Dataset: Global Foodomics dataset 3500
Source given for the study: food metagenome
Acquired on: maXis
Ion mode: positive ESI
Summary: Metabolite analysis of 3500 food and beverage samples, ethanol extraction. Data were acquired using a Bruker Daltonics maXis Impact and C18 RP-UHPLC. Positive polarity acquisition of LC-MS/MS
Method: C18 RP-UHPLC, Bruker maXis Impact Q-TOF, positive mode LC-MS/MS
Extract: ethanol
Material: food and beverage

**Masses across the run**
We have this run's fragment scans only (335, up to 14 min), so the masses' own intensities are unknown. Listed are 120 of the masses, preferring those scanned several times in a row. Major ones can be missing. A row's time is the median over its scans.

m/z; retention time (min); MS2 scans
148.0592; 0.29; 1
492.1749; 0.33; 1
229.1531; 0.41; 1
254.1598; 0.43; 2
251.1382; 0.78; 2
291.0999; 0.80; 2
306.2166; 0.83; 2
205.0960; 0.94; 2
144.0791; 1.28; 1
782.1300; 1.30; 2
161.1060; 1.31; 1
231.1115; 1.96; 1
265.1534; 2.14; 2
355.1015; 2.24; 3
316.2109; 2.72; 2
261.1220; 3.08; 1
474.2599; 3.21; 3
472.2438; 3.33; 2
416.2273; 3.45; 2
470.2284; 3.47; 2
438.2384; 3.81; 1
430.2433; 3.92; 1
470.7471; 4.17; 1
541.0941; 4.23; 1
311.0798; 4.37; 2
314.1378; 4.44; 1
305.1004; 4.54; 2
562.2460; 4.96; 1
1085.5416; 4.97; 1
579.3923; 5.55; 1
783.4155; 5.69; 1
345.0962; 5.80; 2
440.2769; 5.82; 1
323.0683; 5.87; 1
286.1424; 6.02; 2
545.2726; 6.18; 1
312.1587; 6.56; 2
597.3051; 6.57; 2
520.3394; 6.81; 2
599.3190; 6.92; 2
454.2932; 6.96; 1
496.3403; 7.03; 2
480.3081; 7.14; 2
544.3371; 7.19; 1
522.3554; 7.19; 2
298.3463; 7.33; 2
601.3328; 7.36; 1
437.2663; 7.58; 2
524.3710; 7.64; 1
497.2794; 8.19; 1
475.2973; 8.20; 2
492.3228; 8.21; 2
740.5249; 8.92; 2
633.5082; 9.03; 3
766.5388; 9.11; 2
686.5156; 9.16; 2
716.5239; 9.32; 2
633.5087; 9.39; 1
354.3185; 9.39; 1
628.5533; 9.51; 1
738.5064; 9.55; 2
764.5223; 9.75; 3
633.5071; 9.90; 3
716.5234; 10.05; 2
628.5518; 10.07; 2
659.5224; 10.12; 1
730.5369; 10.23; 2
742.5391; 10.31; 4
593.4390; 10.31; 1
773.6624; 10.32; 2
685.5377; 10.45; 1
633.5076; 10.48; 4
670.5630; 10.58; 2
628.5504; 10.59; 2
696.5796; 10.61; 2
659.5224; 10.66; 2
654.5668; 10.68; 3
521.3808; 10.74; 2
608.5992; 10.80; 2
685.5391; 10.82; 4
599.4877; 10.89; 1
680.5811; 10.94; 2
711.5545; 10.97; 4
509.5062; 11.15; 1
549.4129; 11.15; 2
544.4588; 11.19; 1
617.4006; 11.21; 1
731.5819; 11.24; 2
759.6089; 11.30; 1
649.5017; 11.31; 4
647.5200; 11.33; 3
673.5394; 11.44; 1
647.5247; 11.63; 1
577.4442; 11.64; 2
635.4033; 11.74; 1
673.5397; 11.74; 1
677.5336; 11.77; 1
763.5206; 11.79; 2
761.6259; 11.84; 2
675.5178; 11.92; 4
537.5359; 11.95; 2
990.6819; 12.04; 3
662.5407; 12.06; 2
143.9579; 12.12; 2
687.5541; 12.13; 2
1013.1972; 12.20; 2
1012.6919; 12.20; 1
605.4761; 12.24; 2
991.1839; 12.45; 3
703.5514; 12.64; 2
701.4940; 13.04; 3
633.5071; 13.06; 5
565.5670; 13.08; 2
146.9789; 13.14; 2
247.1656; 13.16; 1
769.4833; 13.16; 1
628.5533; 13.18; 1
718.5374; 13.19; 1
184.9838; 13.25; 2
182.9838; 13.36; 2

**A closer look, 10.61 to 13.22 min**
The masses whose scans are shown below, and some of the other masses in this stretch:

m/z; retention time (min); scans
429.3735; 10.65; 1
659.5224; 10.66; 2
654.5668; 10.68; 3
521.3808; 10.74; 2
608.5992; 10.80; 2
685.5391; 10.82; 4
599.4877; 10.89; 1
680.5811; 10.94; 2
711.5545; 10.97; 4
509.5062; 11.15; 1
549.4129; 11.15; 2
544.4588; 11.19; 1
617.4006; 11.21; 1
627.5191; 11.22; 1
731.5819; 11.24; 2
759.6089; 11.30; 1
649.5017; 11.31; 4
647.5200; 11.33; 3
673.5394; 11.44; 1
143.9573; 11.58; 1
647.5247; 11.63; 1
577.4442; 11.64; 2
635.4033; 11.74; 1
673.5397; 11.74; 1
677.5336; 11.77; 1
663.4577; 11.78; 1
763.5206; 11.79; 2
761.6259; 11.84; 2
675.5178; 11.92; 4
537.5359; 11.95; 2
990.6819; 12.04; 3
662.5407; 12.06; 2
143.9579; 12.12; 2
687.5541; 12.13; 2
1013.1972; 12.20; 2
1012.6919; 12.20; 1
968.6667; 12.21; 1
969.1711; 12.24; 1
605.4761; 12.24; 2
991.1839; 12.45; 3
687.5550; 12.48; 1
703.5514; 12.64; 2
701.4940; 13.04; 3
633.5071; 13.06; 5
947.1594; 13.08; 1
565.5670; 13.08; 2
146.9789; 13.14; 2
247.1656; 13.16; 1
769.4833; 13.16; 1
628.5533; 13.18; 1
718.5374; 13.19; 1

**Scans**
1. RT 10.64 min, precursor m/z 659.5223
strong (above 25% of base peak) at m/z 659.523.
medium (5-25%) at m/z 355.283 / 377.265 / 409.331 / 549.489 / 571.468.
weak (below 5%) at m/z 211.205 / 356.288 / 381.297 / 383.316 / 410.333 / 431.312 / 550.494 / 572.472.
Ion formula probably C39H72NaO6+.

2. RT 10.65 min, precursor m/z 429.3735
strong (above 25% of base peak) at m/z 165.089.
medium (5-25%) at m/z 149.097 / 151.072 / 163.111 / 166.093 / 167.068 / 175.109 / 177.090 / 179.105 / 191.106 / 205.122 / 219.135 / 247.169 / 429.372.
Composition C29H49O2+; not identified further. Class: Prenol lipids.
Possible structures (probability): 12% Cc1c(C)c2c(c(C)c1O)C=CC(C)(CCCC(C)CCCC(C)CCCC(C)C)O2 as [M+H]+ | 9% Tocopherylquinone, CC1=C(C)C(=O)C(CCC(C)(O)CCCC(C)CCCC(C)CCCC(C)C)=C(C)C1=O as [M+H-H2O]+ | 4% Cc1c(C)c2c(c(C)c1O)CCC(C)(CCCC(C)CCCC(C)CCCC(C)(C)O)O2 as [M+H-H2O]+ | 3% 13-hydroxy-alpha-tocopherol, Cc1c(C)c2c(c(C)c1O)CCC(C)(CCCC(C)CCCC(C)CCCC(C)CO)O2 as [M+H-H2O]+ | 72% other

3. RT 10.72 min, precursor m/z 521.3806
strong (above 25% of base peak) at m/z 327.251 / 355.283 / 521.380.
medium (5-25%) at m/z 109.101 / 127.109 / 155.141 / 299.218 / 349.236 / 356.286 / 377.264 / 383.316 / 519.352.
Fragment formulas: 377.264 C21H38NaO4+, 355.283 C21H39O4+, 155.141 C10H19O+, 109.101 C8H13+. Ion formula probably C29H54NaO6+.

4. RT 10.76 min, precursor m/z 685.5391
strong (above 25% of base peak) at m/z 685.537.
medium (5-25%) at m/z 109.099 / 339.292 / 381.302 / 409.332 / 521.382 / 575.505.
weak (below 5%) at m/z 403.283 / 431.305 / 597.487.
Ion formula probably C43H73O6+.

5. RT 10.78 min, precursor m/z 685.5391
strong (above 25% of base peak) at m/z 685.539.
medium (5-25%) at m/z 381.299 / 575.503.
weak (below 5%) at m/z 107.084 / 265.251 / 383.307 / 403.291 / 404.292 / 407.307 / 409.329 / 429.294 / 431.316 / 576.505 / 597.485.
Ion C41H74NaO6+, likely [M+Na]+ of C41H74O6; structure open. Class: Glycerolipids.

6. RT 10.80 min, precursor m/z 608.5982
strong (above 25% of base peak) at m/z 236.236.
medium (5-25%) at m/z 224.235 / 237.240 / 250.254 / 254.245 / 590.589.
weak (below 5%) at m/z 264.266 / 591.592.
Assigned product ions: 254.245 C16H32NO+, 250.254 C17H32N+, 236.236 C16H30N+. Tentatively the lipid Cer 39:1;O2 (C39H77NO3, [M+H]+).

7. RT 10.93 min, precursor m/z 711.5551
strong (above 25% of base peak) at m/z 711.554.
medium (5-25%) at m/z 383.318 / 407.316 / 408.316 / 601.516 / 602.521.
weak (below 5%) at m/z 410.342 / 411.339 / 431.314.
Ion C43H76NaO6+, likely [M+Na]+ of C43H76O6; structure open. Class: Glycerolipids. A better scan would help confirm this.

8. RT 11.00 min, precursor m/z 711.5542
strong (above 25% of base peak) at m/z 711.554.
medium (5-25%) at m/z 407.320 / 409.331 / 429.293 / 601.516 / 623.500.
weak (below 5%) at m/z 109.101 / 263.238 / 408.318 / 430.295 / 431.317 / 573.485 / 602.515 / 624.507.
Assigned product ions: 409.331 C25H45O4+, 109.101 C8H13+. Ion C43H76NaO6+, likely [M+Na]+ of C43H76O6; structure open. Class: Glycerolipids.

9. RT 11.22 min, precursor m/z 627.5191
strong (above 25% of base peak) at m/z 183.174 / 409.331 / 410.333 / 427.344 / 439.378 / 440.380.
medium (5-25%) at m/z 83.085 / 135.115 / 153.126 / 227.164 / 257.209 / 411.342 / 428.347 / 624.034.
Ion formula probably C37H71O7+.

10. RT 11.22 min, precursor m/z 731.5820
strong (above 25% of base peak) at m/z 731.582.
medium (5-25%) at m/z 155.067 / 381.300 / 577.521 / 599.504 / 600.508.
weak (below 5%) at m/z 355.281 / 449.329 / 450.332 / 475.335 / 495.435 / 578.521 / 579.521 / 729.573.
Ion formula probably C43H80NaO7+. A better scan would help confirm this.

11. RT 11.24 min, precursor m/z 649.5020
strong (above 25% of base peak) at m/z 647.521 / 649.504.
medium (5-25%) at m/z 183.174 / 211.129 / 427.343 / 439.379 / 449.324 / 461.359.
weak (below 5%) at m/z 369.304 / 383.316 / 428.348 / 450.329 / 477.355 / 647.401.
Ion formula probably C37H70NaO7+. Another ion of the same compound would help confirm this.

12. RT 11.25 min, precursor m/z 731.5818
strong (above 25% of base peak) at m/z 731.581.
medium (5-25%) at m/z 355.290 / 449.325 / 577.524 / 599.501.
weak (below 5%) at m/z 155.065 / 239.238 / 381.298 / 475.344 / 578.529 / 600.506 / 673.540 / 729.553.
Ion formula probably C43H80NaO7+.

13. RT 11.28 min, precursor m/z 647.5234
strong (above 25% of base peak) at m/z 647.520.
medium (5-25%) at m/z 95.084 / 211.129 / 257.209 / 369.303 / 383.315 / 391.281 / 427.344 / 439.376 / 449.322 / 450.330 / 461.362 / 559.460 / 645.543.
Ion C38H72NaO6+, likely [M+Na]+ of C38H72O6; structure open. A better scan would help confirm this.

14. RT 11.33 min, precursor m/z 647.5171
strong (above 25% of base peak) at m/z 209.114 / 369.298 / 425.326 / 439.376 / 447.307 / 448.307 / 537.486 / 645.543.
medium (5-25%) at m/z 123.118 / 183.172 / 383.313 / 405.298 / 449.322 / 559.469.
Ion formula probably C38H72NaO6+. A better scan would help confirm this.

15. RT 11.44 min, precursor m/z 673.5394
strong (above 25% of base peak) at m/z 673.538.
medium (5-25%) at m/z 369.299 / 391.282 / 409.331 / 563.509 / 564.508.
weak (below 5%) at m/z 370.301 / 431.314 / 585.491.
Ion formula probably C40H74NaO6+.

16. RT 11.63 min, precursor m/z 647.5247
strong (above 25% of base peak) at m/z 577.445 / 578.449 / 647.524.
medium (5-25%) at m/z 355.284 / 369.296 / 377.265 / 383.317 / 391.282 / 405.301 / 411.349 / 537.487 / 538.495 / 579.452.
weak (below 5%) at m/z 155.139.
Ion formula probably C38H72NaO6+. A better scan would help confirm this.

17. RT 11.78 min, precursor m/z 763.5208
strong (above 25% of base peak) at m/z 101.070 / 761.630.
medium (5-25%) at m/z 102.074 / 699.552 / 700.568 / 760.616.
Composition C42H77NaO8P+; not identified further. Another ion of the same compound would help confirm this. Some main peaks are unassigned, so the spectrum may be mixed.

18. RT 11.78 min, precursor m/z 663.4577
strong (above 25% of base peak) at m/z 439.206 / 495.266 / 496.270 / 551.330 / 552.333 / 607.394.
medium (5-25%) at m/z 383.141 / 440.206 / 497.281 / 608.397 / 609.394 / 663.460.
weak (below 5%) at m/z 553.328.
C42H63O4P, seen as [M+H]+. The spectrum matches Tris(2,4-di-tert-butylphenyl)phosphate, CC(C)(C)c1ccc(OP(=O)(Oc2ccc(C(C)(C)C)cc2C(C)(C)C)Oc2ccc(C(C)(C)C)cc2C(C)(C)C)c(C(C)(C)C)c1 (MSI level 2). No standard was run, so an isomer is possible.

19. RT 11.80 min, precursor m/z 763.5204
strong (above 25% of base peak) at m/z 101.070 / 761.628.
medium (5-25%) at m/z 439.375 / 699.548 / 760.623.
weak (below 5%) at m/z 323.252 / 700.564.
Ion formula probably C42H77NaO8P+. Another ion of the same compound would help confirm this. Some main peaks are unassigned, so the spectrum may be mixed.

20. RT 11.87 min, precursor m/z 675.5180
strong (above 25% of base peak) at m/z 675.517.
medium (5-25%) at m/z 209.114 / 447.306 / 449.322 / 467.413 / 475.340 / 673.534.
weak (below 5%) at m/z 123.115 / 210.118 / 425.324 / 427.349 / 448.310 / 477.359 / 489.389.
Ion formula probably C39H72NaO7+.

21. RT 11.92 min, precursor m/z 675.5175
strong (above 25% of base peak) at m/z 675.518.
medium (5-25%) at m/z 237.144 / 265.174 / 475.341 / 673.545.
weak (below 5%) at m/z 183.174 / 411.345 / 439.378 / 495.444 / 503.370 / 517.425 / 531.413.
Ion formula probably C39H72NaO7+.

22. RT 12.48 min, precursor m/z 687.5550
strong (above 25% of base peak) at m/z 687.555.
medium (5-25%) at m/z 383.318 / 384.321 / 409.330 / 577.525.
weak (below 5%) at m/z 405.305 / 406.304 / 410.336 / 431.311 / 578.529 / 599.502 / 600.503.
Ion formula probably C41H76NaO6+. A better scan would help confirm this.

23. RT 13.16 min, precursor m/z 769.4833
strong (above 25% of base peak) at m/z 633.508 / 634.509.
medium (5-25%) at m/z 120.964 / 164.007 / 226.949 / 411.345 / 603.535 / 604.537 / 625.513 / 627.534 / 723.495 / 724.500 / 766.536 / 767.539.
Ion formula probably C43H71NaO8P+. Another ion of the same compound would help confirm this.

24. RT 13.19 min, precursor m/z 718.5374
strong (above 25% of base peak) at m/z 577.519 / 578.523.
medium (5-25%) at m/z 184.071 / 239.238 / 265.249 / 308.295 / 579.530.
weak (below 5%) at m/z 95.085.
Composition C39H77NO8P+; not identified further.

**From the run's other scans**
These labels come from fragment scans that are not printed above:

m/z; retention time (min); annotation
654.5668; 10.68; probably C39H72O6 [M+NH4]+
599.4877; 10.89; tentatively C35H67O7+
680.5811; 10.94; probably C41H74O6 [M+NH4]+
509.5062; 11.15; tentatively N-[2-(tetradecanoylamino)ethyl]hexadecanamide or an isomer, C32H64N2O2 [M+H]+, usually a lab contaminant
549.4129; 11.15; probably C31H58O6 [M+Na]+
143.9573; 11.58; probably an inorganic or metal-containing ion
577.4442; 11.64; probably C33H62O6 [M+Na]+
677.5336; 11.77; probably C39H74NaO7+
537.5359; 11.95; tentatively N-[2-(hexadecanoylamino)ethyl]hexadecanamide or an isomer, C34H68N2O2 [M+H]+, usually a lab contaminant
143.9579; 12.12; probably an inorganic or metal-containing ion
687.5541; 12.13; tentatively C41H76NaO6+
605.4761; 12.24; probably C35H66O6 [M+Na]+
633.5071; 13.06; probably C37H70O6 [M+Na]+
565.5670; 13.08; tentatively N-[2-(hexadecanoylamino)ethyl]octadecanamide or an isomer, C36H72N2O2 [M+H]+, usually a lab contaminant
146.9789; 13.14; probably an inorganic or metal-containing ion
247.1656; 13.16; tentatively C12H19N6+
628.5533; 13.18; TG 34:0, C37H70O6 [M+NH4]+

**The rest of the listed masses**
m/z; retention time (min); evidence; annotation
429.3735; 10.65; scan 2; C29H49O2+
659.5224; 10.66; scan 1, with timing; probably [M+Na]+ of the molecule that gives 654.5668 (C39H72O6)
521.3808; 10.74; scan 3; tentatively C29H54NaO6+
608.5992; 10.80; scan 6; tentatively Cer 39:1;O2, C39H77NO3 [M+H]+
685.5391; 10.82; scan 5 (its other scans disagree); probably C41H74O6 [M+Na]+
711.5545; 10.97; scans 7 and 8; probably C43H76O6 [M+Na]+
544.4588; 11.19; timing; probably [M+NH4]+ of the molecule that gives 549.4129 (C31H58O6)
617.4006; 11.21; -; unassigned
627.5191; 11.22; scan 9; tentatively C37H71O7+
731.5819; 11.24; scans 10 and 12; tentatively C43H80NaO7+
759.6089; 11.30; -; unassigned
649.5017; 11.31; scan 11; tentatively C37H70NaO7+
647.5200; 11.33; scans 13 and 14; probably C38H72O6 [M+Na]+
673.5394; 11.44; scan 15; tentatively C40H74NaO6+
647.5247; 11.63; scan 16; tentatively C38H72NaO6+
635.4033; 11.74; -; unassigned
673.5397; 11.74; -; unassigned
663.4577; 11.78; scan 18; putatively Tris(2,4-di-tert-butylphenyl)phosphate, C42H63O4P [M+H]+, usually a lab contaminant
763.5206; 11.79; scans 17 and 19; probably C42H77NaO8P+ (the spectrum may be mixed)
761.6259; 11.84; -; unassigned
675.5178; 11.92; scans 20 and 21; tentatively C39H72NaO7+
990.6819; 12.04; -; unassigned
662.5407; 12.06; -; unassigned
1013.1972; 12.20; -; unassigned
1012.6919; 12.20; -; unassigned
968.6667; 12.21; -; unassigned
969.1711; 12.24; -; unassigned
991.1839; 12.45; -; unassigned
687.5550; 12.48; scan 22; tentatively C41H76NaO6+
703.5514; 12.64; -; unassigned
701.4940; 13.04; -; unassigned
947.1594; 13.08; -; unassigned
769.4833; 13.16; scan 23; tentatively C43H71NaO8P+
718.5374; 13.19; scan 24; C39H77NO8P+

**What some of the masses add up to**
- At 10.68 min, 2 masses probably come from one molecule, C39H72O6: 654.5668 [M+NH4]+ and 659.5224 [M+Na]+.
- At 11.15 min, 2 masses probably come from one molecule, C31H58O6: 549.4129 [M+Na]+ and 544.4588 [M+NH4]+.